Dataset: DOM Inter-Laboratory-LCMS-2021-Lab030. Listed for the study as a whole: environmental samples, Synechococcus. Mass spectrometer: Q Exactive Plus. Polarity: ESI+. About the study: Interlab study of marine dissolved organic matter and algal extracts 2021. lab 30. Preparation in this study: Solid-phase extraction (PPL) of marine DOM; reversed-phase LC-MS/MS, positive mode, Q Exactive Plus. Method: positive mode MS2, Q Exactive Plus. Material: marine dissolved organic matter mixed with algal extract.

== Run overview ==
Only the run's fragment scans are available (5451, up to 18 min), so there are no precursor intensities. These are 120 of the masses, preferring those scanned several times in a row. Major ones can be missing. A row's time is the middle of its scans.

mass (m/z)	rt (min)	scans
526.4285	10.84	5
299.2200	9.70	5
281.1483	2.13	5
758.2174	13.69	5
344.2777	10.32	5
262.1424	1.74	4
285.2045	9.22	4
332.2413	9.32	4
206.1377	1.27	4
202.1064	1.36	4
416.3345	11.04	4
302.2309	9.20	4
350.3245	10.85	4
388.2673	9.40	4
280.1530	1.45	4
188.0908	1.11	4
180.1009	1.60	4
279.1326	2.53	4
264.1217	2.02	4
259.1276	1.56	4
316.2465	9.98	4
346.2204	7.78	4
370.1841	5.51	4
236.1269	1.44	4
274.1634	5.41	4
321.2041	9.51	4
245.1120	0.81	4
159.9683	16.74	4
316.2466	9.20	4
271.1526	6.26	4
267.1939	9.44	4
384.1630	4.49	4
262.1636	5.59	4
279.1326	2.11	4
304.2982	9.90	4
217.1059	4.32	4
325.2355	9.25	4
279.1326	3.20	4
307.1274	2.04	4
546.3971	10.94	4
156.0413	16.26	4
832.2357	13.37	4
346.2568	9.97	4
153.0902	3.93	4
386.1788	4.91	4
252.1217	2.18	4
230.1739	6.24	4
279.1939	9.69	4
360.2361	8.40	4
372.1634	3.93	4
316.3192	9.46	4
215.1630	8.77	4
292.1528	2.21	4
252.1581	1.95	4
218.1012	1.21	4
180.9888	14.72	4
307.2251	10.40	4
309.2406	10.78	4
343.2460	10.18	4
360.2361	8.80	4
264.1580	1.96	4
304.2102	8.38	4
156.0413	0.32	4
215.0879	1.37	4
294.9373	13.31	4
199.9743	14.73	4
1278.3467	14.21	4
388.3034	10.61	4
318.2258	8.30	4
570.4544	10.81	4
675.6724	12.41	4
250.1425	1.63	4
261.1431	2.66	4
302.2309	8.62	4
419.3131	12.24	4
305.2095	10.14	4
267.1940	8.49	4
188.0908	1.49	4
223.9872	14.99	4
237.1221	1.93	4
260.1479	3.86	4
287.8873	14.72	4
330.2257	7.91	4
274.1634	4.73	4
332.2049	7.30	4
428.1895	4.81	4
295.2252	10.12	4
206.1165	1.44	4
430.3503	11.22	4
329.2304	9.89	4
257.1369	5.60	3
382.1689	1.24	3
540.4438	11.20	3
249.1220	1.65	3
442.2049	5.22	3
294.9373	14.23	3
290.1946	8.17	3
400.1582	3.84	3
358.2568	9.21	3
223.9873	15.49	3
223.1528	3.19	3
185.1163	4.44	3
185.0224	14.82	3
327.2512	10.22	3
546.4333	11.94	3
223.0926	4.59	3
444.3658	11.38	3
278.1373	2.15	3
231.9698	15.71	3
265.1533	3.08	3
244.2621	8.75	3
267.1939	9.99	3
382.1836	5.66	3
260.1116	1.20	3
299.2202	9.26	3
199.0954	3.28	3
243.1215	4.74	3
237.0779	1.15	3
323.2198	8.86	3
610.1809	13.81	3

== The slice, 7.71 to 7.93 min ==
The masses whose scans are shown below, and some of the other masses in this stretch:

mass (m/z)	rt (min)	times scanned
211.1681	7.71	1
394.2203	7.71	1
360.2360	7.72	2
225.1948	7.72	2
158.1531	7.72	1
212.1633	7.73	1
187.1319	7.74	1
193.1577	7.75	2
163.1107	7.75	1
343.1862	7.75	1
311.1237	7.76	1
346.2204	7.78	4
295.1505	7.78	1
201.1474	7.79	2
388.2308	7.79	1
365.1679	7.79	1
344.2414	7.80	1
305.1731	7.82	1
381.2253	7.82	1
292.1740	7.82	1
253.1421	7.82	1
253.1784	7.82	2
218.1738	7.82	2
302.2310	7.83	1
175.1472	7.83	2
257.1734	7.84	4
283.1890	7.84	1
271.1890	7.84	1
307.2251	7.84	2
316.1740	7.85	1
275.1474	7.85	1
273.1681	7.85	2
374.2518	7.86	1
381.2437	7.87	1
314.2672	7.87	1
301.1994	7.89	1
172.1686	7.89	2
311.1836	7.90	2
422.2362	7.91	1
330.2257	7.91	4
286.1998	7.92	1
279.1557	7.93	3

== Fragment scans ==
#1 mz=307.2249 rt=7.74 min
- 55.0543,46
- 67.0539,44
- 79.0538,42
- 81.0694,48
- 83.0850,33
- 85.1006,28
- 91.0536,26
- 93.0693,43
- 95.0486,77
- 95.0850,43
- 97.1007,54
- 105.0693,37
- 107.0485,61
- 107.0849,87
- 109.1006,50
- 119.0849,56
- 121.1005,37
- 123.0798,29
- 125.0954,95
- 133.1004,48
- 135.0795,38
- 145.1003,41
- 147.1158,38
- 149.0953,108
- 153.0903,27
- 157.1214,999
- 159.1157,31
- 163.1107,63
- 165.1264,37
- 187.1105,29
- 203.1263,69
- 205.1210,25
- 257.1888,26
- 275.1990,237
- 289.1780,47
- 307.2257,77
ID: C19H31O3+; most likely C19H30O3 as [M+H]+. No structure assigned.
Fragment ions: 55.0543 C4H7+; 67.0539 C5H7+; 79.0538 C6H7+; 81.0694 C6H9+; 93.0693 C7H9+; 95.0486 C6H7O+; 95.0850 C7H11+; 97.1007 C7H13+; 107.0485 C7H7O+; 107.0849 C8H11+; 109.1006 C8H13+; 119.0849 C9H11+; 125.0954 C8H13O+; 133.1004 C10H13+; 145.1003 C11H13+; 149.0953 C10H13O+; 157.1214 C9H17O2+; 163.1107 C11H15O+; 275.1990 C18H27O2+ (loss of CH4O); 307.2257 C19H31O3+ (precursor)

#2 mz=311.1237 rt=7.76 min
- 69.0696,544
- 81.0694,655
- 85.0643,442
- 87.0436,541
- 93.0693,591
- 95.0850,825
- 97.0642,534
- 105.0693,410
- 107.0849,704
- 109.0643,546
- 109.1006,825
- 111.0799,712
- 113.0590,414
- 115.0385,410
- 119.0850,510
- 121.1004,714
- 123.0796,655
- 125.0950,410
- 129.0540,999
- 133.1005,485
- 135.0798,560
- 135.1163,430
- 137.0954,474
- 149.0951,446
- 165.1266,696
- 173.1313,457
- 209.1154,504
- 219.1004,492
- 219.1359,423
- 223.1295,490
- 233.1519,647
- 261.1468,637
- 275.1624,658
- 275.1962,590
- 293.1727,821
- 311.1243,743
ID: C14H24KO5+; most likely C14H24O5 as [M+K]+. No structure assigned. This ion alone may not settle the call.
Fragment ions: 69.0696 C5H9+; 81.0694 C6H9+; 85.0643 C5H9O+; 87.0436 C4H7O2+; 93.0693 C7H9+; 95.0850 C7H11+; 97.0642 C6H9O+; 105.0693 C8H9+; 107.0849 C8H11+; 109.0643 C7H9O+; 109.1006 C8H13+; 111.0799 C7H11O+; 113.0590 C6H9O2+; 115.0385 C5H7O3+; 119.0850 C9H11+; 123.0796 C8H11O+; 125.0950 C8H13O+; 129.0540 C6H9O3+; 133.1005 C10H13+; 135.0798 C9H11O+; 135.1163 C10H15+; 137.0954 C9H13O+; 149.0951 C10H13O+; 165.1266 C11H17O+; 173.1313 C13H17+; 209.1154 C12H17O3+; 219.1359 C14H19O2+; 311.1243 C14H24KO5+ (precursor)

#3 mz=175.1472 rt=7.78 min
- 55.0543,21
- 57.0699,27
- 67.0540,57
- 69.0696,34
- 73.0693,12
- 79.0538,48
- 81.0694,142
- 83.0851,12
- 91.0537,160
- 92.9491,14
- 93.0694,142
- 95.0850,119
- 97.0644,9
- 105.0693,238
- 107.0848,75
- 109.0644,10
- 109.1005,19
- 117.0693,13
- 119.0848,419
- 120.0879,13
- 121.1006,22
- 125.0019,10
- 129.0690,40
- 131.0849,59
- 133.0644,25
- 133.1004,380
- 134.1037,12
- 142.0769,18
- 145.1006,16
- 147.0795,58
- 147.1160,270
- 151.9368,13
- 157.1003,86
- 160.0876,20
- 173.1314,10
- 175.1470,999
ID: Composition C13H19+; not identified further.
Fragment ions: 55.0543 C4H7+; 57.0699 C4H9+; 67.0540 C5H7+; 69.0696 C5H9+; 79.0538 C6H7+ (loss of C7H12); 81.0694 C6H9+ (loss of C7H10); 91.0537 C7H7+ (loss of C6H12); 93.0694 C7H9+ (loss of C6H10); 95.0850 C7H11+ (loss of C6H8); 105.0693 C8H9+ (loss of C5H10); 107.0848 C8H11+ (loss of C5H8); 109.1005 C8H13+ (loss of C5H6); 119.0848 C9H11+ (loss of C4H8); 131.0849 C10H11+ (loss of C3H8); 133.1004 C10H13+ (loss of C3H6); 147.1160 C11H15+ (loss of C2H4); 175.1470 C13H19+ (precursor)
Ranked candidates for C13H20O [M+H-H2O]+: 2,5,5-trimethyl-1,3,6,7-tetrahydronaphthalen-2-ol, CC1(O)CC=C2C(=CCCC2(C)C)C1: 12%; CC1=CC2=CC(O)CC(C)(C)C2CC1 (in silico): 3%; none of these: 85%

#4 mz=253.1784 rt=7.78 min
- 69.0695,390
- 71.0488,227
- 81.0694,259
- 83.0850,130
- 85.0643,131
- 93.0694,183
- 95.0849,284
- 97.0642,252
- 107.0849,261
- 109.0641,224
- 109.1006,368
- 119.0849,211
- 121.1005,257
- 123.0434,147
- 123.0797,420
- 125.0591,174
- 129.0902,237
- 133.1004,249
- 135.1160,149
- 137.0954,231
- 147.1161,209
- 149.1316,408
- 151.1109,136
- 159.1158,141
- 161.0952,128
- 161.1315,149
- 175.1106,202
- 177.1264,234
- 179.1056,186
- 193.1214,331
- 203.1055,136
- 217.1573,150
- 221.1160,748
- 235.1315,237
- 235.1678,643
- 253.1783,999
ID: Composition C15H25O3+; not identified further. May be an in-source fragment.
Fragment ions: 69.0695 C5H9+; 71.0488 C4H7O+; 81.0694 C6H9+; 83.0850 C6H11+; 85.0643 C5H9O+; 93.0694 C7H9+; 95.0849 C7H11+; 97.0642 C6H9O+; 107.0849 C8H11+; 109.0641 C7H9O+; 109.1006 C8H13+; 119.0849 C9H11+; 123.0434 C7H7O2+; 123.0797 C8H11O+; 125.0591 C7H9O2+; 129.0902 C7H13O2+; 133.1004 C10H13+; 135.1160 C10H15+; 137.0954 C9H13O+; 147.1161 C11H15+; 149.1316 C11H17+; 151.1109 C10H15O+; 159.1158 C12H15+; 161.1315 C12H17+ (loss of C3H8O3); 175.1106 C12H15O+; 177.1264 C12H17O+ (loss of C3H8O2); 179.1056 C11H15O2+ (loss of C4H10O); 193.1214 C12H17O2+ (loss of C3H8O); 217.1573 C15H21O+ (loss of 2 H2O); 235.1678 C15H23O2+ (loss of H2O); 253.1783 C15H25O3+ (precursor)

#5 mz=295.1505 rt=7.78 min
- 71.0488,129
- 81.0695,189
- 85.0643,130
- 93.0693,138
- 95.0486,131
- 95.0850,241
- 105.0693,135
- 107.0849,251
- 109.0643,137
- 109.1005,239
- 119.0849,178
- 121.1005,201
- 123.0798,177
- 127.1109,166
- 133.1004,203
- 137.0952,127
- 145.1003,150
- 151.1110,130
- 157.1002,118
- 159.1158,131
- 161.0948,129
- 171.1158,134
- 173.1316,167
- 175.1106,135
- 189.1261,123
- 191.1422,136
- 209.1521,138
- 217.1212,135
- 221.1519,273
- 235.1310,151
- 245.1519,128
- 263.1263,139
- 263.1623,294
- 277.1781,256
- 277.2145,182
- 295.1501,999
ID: Elutes with scan 2, and the two masses fit one molecule, C14H24O5, as [M+K]+ there and [M+Na]+ here. So this ion is probably C14H24NaO5+.
Fragment ions: 71.0488 C4H7O+; 81.0695 C6H9+; 85.0643 C5H9O+; 93.0693 C7H9+; 95.0486 C6H7O+; 95.0850 C7H11+; 105.0693 C8H9+; 107.0849 C8H11+; 109.0643 C7H9O+; 109.1005 C8H13+; 119.0849 C9H11+; 123.0798 C8H11O+; 127.1109 C8H15O+; 133.1004 C10H13+; 137.0952 C9H13O+; 145.1003 C11H13+; 151.1110 C10H15O+; 157.1002 C12H13+; 159.1158 C12H15+; 161.0948 C11H13O+; 171.1158 C13H15+; 173.1316 C13H17+; 175.1106 C12H15O+; 189.1261 C13H17O+; 191.1422 C13H19O+; 209.1521 C13H21O2+ (loss of CH3NaO3); 217.1212 C14H17O2+; 221.1519 C14H21O2+; 235.1310 C14H19O3+; 295.1501 C14H24NaO5+ (precursor)

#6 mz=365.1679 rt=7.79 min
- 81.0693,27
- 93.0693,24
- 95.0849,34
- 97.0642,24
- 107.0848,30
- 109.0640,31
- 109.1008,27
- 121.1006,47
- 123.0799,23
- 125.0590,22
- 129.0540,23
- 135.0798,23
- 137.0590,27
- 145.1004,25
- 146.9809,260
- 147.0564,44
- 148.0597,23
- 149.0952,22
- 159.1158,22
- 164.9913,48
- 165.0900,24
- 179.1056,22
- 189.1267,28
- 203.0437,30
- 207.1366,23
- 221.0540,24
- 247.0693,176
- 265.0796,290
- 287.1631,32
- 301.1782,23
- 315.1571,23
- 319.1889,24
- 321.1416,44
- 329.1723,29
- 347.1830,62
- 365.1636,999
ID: By mass alone: 165.0900 C10H13O2+, 159.1158 C12H15+, 149.0952 C10H13O+, 148.0597 C5H10NO4+, 145.1004 C11H13+, 137.0590 C8H9O2+, 135.0798 C9H11O+, 129.0540 C6H9O3+, 125.0590 C7H9O2+, 123.0799 C8H11O+, 109.1008 C8H13+, 109.0640 C7H9O+, 107.0848 C8H11+, 97.0642 C6H9O+, 95.0849 C7H11+, 93.0693 C7H9+, 81.0693 C6H9+. Tentative formulas, best first: C14H31NaO7P+ 0.12. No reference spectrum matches.

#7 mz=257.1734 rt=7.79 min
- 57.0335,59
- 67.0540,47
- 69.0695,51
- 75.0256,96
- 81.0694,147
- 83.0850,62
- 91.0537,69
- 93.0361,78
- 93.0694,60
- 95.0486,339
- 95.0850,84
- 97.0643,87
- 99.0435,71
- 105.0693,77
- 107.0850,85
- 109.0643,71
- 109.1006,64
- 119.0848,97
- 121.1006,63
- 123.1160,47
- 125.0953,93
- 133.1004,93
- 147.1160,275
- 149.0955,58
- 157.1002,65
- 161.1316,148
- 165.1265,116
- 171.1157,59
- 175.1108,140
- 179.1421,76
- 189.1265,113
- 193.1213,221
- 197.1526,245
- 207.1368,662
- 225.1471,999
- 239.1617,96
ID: C14H25O4+; most likely C14H24O4 as [M+H]+. No structure assigned.
Fragment ions: 57.0335 C3H5O+; 67.0540 C5H7+; 69.0695 C5H9+; 81.0694 C6H9+; 83.0850 C6H11+; 91.0537 C7H7+; 93.0694 C7H9+; 95.0486 C6H7O+; 95.0850 C7H11+; 97.0643 C6H9O+; 99.0435 C5H7O2+; 105.0693 C8H9+; 107.0850 C8H11+; 109.0643 C7H9O+; 109.1006 C8H13+; 119.0848 C9H11+; 123.1160 C9H15+; 125.0953 C8H13O+; 133.1004 C10H13+; 147.1160 C11H15+; 157.1002 C12H13+; 161.1316 C12H17+; 165.1265 C11H17O+ (loss of C3H8O3); 171.1157 C13H15+; 175.1108 C12H15O+; 179.1421 C12H19O+ (loss of C2H6O3); 189.1265 C13H17O+; 193.1213 C12H17O2+; 197.1526 C12H21O2+ (loss of C2H4O2); 207.1368 C13H19O2+; 225.1471 C13H21O3+ (loss of CH4O)

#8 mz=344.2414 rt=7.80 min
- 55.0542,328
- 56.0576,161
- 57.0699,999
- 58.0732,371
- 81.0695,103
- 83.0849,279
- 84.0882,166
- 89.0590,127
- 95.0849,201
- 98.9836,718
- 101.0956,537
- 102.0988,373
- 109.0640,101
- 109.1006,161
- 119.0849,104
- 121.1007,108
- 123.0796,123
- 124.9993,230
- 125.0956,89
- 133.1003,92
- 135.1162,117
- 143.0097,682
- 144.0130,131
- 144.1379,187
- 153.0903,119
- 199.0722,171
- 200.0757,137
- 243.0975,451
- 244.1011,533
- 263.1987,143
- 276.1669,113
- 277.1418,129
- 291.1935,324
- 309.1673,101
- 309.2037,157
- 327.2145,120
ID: C18H34NO5+; most likely C18H30O5 as [M+NH4]+. No structure assigned.

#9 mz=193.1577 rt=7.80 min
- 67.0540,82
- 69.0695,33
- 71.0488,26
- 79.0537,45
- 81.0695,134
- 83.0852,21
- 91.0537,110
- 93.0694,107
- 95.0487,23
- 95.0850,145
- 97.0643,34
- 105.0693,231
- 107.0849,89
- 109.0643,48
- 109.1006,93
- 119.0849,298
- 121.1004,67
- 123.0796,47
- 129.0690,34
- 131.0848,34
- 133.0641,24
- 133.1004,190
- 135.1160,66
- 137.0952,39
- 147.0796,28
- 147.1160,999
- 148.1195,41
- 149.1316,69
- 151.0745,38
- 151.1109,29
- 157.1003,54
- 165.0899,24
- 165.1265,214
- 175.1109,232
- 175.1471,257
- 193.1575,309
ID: Composition C13H21O+; not identified further. May be an in-source fragment.
Fragment ions: 67.0540 C5H7+; 79.0537 C6H7+; 81.0695 C6H9+; 91.0537 C7H7+; 93.0694 C7H9+; 95.0850 C7H11+ (loss of C6H10O); 105.0693 C8H9+ (loss of C5H12O); 107.0849 C8H11+ (loss of C5H10O); 109.0643 C7H9O+ (loss of C6H12); 109.1006 C8H13+ (loss of C5H8O); 119.0849 C9H11+ (loss of C4H10O); 123.0796 C8H11O+ (loss of C5H10); 133.1004 C10H13+ (loss of C3H8O); 135.1160 C10H15+ (loss of C3H6O); 147.1160 C11H15+ (loss of C2H6O); 149.1316 C11H17+ (loss of C2H4O); 165.1265 C11H17O+ (loss of C2H4); 175.1471 C13H19+ (loss of H2O); 193.1575 C13H21O+ (precursor)

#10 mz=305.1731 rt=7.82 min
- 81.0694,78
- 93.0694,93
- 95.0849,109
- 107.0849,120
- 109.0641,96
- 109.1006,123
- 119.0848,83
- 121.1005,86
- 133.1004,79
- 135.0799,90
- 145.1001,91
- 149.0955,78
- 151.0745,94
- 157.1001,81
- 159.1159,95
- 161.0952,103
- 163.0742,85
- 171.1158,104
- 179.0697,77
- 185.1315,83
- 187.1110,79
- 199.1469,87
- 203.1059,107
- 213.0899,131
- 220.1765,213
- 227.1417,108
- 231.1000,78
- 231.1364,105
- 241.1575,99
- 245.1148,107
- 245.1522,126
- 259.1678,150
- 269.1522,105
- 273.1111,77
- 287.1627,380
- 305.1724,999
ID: Composition C18H25O4+; not identified further.
Fragment ions: 81.0694 C6H9+; 93.0694 C7H9+; 95.0849 C7H11+; 107.0849 C8H11+; 109.0641 C7H9O+; 109.1006 C8H13+; 119.0848 C9H11+; 133.1004 C10H13+; 135.0799 C9H11O+; 145.1001 C11H13+; 149.0955 C10H13O+; 151.0745 C9H11O2+; 157.1001 C12H13+; 159.1159 C12H15+; 161.0952 C11H13O+; 163.0742 C10H11O2+; 171.1158 C13H15+; 179.0697 C10H11O3+; 185.1315 C14H17+; 187.1110 C13H15O+; 199.1469 C15H19+; 203.1059 C13H15O2+; 227.1417 C16H19O+ (loss of C2H6O3); 231.1000 C14H15O3+ (loss of C4H10O); 231.1364 C15H19O2+ (loss of C3H6O2); 241.1575 C17H21O+ (loss of CH2O2 + H2O); 245.1522 C16H21O2+ (loss of C2H4O2); 259.1678 C17H23O2+ (loss of CH2O2); 269.1522 C18H21O2+ (loss of 2 H2O); 287.1627 C18H23O3+ (loss of H2O); 305.1724 C18H25O4+ (precursor)
Ranked candidates for C18H24O4 [M+H]+: C=C1CCC(C2CC(=O)OC2=O)C(=O)CCC2C1CC2(C)C: 50%; CC(C=CC1(O)C(C)=C(C2CC2)C(=O)CC1(C)C)=CC(=O)O: 12%; none of these: 38%

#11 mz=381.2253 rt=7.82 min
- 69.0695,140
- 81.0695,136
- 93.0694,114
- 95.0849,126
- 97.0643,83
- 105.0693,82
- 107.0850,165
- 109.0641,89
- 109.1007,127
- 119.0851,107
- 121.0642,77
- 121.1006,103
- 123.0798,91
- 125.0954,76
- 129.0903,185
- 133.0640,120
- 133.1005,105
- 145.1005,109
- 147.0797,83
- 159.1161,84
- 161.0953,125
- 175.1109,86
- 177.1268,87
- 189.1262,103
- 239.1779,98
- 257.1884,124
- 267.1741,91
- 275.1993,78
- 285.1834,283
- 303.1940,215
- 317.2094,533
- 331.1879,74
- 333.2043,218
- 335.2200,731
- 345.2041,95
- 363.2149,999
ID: Composition C21H33O6+; not identified further.
Fragment ions: 69.0695 C5H9+; 81.0695 C6H9+; 93.0694 C7H9+; 95.0849 C7H11+; 97.0643 C6H9O+; 105.0693 C8H9+; 107.0850 C8H11+; 109.0641 C7H9O+; 109.1007 C8H13+; 119.0851 C9H11+; 121.0642 C8H9O+; 123.0798 C8H11O+; 125.0954 C8H13O+; 129.0903 C7H13O2+; 133.0640 C9H9O+; 133.1005 C10H13+; 145.1005 C11H13+; 147.0797 C10H11O+; 159.1161 C12H15+; 161.0953 C11H13O+; 175.1109 C12H15O+; 177.1268 C12H17O+; 189.1262 C13H17O+; 239.1779 C18H23+; 257.1884 C18H25O+; 275.1993 C18H27O2+; 285.1834 C19H25O2+; 303.1940 C19H27O3+ (loss of C2H6O3); 317.2094 C20H29O3+ (loss of CH2O2 + H2O); 331.1879 C20H27O4+; 333.2043 C20H29O4+ (loss of CH4O2); 335.2200 C20H31O4+ (loss of CH2O2); 345.2041 C21H29O4+ (loss of 2 H2O); 363.2149 C21H31O5+ (loss of H2O)

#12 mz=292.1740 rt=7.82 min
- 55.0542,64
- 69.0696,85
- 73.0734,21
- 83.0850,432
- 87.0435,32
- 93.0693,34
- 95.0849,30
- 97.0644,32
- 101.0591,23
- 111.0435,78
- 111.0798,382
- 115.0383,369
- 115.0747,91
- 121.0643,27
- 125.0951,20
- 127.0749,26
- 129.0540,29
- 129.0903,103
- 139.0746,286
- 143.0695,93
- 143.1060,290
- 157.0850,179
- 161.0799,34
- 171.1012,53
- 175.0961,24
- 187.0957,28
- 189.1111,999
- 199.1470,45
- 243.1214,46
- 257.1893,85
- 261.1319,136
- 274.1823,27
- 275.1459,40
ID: Composition C13H26NO6+; not identified further.
Fragment ions: 55.0542 C4H7+; 69.0696 C5H9+; 83.0850 C6H11+; 111.0435 C6H7O2+; 111.0798 C7H11O+; 115.0383 C5H7O3+; 115.0747 C6H11O2+; 129.0903 C7H13O2+; 139.0746 C8H11O2+; 143.0695 C7H11O3+; 143.1060 C8H15O2+; 157.0850 C8H13O3+; 171.1012 C9H15O3+; 189.1111 C9H17O4+; 243.1214 C12H19O5+; 261.1319 C12H21O6+ (loss of CH5N)

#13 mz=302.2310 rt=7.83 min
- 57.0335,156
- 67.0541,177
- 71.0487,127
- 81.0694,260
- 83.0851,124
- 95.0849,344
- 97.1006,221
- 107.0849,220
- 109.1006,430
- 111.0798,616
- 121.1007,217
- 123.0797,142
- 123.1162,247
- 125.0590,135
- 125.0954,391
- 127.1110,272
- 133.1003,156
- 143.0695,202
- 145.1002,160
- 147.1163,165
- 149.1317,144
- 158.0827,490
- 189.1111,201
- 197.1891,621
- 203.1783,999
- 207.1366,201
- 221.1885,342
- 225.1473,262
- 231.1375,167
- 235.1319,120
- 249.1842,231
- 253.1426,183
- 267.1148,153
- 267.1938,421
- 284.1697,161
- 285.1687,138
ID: C16H32NO4+; most likely C16H28O4 as [M+NH4]+. No structure assigned.
Fragment ions: 57.0335 C3H5O+; 67.0541 C5H7+; 71.0487 C4H7O+; 81.0694 C6H9+; 83.0851 C6H11+; 95.0849 C7H11+; 97.1006 C7H13+; 107.0849 C8H11+; 109.1006 C8H13+; 111.0798 C7H11O+; 123.0797 C8H11O+; 123.1162 C9H15+; 125.0590 C7H9O2+; 125.0954 C8H13O+; 127.1110 C8H15O+; 133.1003 C10H13+; 143.0695 C7H11O3+; 145.1002 C11H13+; 147.1163 C11H15+; 149.1317 C11H17+; 189.1111 C9H17O4+; 197.1891 C13H25O+; 203.1783 C15H23+; 207.1366 C13H19O2+; 221.1885 C15H25O+; 225.1473 C13H21O3+; 249.1842 C16H25O2+ (loss of 2 H2O + NH3); 267.1938 C16H27O3+ (loss of H2O + NH3)

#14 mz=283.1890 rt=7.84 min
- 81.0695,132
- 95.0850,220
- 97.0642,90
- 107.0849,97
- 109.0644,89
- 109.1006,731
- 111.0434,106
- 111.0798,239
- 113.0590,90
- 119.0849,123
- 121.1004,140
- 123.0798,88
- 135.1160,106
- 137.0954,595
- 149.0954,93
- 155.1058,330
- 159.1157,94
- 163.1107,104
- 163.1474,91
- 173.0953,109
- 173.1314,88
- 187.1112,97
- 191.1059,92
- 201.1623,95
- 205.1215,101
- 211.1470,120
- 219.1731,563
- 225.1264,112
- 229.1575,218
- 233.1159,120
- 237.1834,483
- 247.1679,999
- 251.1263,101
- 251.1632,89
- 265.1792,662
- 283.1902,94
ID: Composition C16H27O4+; not identified further.
Fragment ions: 81.0695 C6H9+; 95.0850 C7H11+; 97.0642 C6H9O+; 107.0849 C8H11+; 109.0644 C7H9O+; 109.1006 C8H13+; 111.0434 C6H7O2+; 111.0798 C7H11O+; 113.0590 C6H9O2+; 119.0849 C9H11+; 123.0798 C8H11O+; 135.1160 C10H15+; 137.0954 C9H13O+; 149.0954 C10H13O+; 155.1058 C9H15O2+; 163.1107 C11H15O+; 163.1474 C12H19+; 173.1314 C13H17+; 187.1112 C13H15O+; 201.1623 C15H21+; 205.1215 C13H17O2+; 211.1470 C16H19+; 219.1731 C15H23O+ (loss of CH2O2 + H2O); 229.1575 C16H21O+ (loss of 3 H2O); 237.1834 C15H25O2+ (loss of CH2O2); 247.1679 C16H23O2+ (loss of 2 H2O); 251.1632 C15H23O3+ (loss of CH4O); 265.1792 C16H25O3+ (loss of H2O); 283.1902 C16H27O4+ (precursor)

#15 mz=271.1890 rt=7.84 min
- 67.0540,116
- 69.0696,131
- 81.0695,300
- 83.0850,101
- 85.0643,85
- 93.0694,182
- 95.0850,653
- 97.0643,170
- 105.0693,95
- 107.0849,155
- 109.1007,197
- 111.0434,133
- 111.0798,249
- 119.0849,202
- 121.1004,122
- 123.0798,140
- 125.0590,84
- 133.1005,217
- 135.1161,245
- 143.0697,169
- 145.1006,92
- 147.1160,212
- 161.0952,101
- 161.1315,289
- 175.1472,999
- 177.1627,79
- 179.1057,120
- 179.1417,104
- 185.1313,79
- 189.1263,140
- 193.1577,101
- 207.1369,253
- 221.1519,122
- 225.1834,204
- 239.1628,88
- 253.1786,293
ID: C15H27O4+; most likely C15H26O4 as [M+H]+. No structure assigned.
Fragment ions: 67.0540 C5H7+; 69.0696 C5H9+; 81.0695 C6H9+; 83.0850 C6H11+; 85.0643 C5H9O+; 93.0694 C7H9+; 95.0850 C7H11+; 97.0643 C6H9O+; 105.0693 C8H9+; 107.0849 C8H11+; 109.1007 C8H13+; 111.0434 C6H7O2+; 111.0798 C7H11O+; 119.0849 C9H11+; 123.0798 C8H11O+; 125.0590 C7H9O2+; 133.1005 C10H13+; 135.1161 C10H15+; 143.0697 C7H11O3+; 145.1006 C11H13+; 147.1160 C11H15+; 161.1315 C12H17+; 175.1472 C13H19+; 177.1627 C13H21+ (loss of C2H6O4); 179.1417 C12H19O+ (loss of C3H8O3); 185.1313 C14H17+; 189.1263 C13H17O+; 193.1577 C13H21O+ (loss of C2H6O3); 207.1369 C13H19O2+; 221.1519 C14H21O2+; 225.1834 C14H25O2+ (loss of CH2O2); 239.1628 C14H23O3+ (loss of CH4O); 253.1786 C15H25O3+ (loss of H2O)

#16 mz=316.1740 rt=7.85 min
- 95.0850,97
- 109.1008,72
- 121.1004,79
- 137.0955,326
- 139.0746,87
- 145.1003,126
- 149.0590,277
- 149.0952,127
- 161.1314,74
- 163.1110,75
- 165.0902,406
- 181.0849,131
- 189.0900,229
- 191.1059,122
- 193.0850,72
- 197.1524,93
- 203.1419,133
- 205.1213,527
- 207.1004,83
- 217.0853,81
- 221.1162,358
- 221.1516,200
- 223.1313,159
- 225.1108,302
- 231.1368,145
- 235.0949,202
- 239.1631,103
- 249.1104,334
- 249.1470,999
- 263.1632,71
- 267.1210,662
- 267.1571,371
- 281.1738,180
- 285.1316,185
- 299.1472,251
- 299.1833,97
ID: Composition C15H26NO6+; not identified further.
Fragment ions: 95.0850 C7H11+; 109.1008 C8H13+; 137.0955 C9H13O+; 139.0746 C8H11O2+; 145.1003 C11H13+; 149.0590 C9H9O2+; 149.0952 C10H13O+; 161.1314 C12H17+; 163.1110 C11H15O+; 165.0902 C10H13O2+; 181.0849 C10H13O3+; 189.0900 C12H13O2+; 191.1059 C12H15O2+; 197.1524 C12H21O2+; 203.1419 C14H19O+; 205.1213 C13H17O2+; 207.1004 C12H15O3+; 217.0853 C13H13O3+; 221.1162 C13H17O3+; 221.1516 C14H21O2+ (loss of CH5NO4); 223.1313 C13H19O3+ (loss of C2H7NO3); 225.1108 C12H17O4+ (loss of C3H9NO2); 235.0949 C13H15O4+; 239.1631 C14H23O3+ (loss of CH3NO3); 249.1104 C14H17O4+; 267.1210 C14H19O5+; 285.1316 C14H21O6+ (loss of CH5N); 299.1472 C15H23O6+ (loss of NH3)

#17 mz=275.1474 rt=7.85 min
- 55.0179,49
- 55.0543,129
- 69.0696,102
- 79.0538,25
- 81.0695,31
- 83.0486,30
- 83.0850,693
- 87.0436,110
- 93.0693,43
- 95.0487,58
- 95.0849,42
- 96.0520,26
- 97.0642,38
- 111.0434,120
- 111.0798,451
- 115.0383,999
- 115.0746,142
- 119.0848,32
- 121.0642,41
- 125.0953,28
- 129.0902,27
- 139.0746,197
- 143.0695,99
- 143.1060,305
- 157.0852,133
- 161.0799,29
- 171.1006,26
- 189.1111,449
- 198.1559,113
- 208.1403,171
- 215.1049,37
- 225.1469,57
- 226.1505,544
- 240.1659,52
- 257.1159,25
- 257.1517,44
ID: Best ion formula, uncertain: C13H23O6+. This ion alone may not settle the call.
Fragment ions: 55.0179 C3H3O+; 55.0543 C4H7+; 69.0696 C5H9+; 83.0850 C6H11+; 87.0436 C4H7O2+; 93.0693 C7H9+; 95.0487 C6H7O+; 95.0849 C7H11+; 111.0434 C6H7O2+; 111.0798 C7H11O+; 115.0383 C5H7O3+; 115.0746 C6H11O2+; 121.0642 C8H9O+; 139.0746 C8H11O2+; 143.0695 C7H11O3+; 143.1060 C8H15O2+; 157.0852 C8H13O3+; 189.1111 C9H17O4+ (loss of C4H6O2)

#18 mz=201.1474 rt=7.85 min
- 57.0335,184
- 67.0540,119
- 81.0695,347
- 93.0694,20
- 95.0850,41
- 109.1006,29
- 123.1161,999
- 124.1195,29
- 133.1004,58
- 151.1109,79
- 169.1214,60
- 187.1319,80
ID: C11H21O3+; most likely C11H20O3 as [M+H]+. No structure assigned.
Fragment ions: 57.0335 C3H5O+; 67.0540 C5H7+; 81.0695 C6H9+; 95.0850 C7H11+; 123.1161 C9H15+ (loss of C2H6O3); 133.1004 C10H13+; 151.1109 C10H15O+; 169.1214 C10H17O2+ (loss of CH4O); 187.1319 C10H19O3+ (loss of CH2)

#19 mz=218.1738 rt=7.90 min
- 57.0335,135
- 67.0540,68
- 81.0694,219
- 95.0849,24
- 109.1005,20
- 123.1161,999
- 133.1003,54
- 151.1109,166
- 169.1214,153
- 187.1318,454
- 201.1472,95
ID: Comes out with scan 18, and together they fit one molecule, C11H20O3, as [M+H]+ there and [M+NH4]+ here. So this ion is probably C11H24NO3+.
Fragment ions: 57.0335 C3H5O+; 67.0540 C5H7+; 81.0694 C6H9+; 123.1161 C9H15+; 133.1003 C10H13+; 151.1109 C10H15O+; 169.1214 C10H17O2+; 187.1318 C10H19O3+ (loss of CH5N); 201.1472 C11H21O3+ (loss of NH3)

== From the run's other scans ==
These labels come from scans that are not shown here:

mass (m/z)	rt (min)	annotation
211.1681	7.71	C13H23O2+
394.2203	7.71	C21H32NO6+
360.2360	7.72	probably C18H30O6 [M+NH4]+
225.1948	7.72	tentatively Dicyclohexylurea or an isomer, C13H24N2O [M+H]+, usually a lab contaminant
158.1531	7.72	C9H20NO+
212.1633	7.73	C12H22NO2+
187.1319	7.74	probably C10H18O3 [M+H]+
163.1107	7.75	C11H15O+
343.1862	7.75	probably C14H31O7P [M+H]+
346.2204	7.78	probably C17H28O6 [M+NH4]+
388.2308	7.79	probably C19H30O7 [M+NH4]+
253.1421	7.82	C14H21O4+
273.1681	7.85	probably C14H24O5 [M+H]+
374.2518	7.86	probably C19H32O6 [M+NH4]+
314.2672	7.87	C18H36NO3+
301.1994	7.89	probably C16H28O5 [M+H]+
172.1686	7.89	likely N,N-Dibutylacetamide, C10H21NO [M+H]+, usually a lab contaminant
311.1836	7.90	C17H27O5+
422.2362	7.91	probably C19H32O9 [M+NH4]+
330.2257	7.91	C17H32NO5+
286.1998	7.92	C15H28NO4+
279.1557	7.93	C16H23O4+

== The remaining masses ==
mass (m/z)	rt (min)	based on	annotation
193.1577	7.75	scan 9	C13H21O+
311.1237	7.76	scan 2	probably C14H24O5 [M+K]+
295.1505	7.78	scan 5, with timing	probably [M+Na]+ of the molecule that gives 311.1237 (C14H24O5)
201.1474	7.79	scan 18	probably C11H20O3 [M+H]+
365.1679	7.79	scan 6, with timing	probably [M+Na]+ of the molecule that gives 343.1862 (C14H31O7P)
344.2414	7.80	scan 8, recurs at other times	probably C18H30O5 [M+NH4]+ (perhaps background, or a peak's tail)
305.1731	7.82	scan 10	C18H25O4+
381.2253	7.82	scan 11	C21H33O6+
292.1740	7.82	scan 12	C13H26NO6+
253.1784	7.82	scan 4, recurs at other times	C15H25O3+ (perhaps background, or a peak's tail)
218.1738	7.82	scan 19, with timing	probably [M+NH4]+ of the molecule that gives 201.1474 (C11H20O3)
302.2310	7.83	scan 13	probably C16H28O4 [M+NH4]+
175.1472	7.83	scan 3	C13H19+
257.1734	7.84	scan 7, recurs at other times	probably C14H24O4 [M+H]+ (perhaps background, or a peak's tail)
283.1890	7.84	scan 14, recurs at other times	C16H27O4+ (perhaps background, or a peak's tail)
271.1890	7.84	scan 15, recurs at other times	probably C15H26O4 [M+H]+ (perhaps background, or a peak's tail)
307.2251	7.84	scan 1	probably C19H30O3 [M+H]+
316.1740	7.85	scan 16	C15H26NO6+
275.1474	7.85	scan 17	tentatively C13H23O6+
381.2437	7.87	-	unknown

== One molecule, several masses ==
- At 7.75 min, 2 masses probably come from one molecule, C14H31O7P: 343.1862 [M+H]+ and 365.1679 [M+Na]+.
- At 7.76 min, 2 masses probably come from one molecule, C14H24O5: 311.1237 [M+K]+ and 295.1505 [M+Na]+.
- At 7.79 min, 2 masses probably come from one molecule, C11H20O3: 201.1474 [M+H]+ and 218.1738 [M+NH4]+.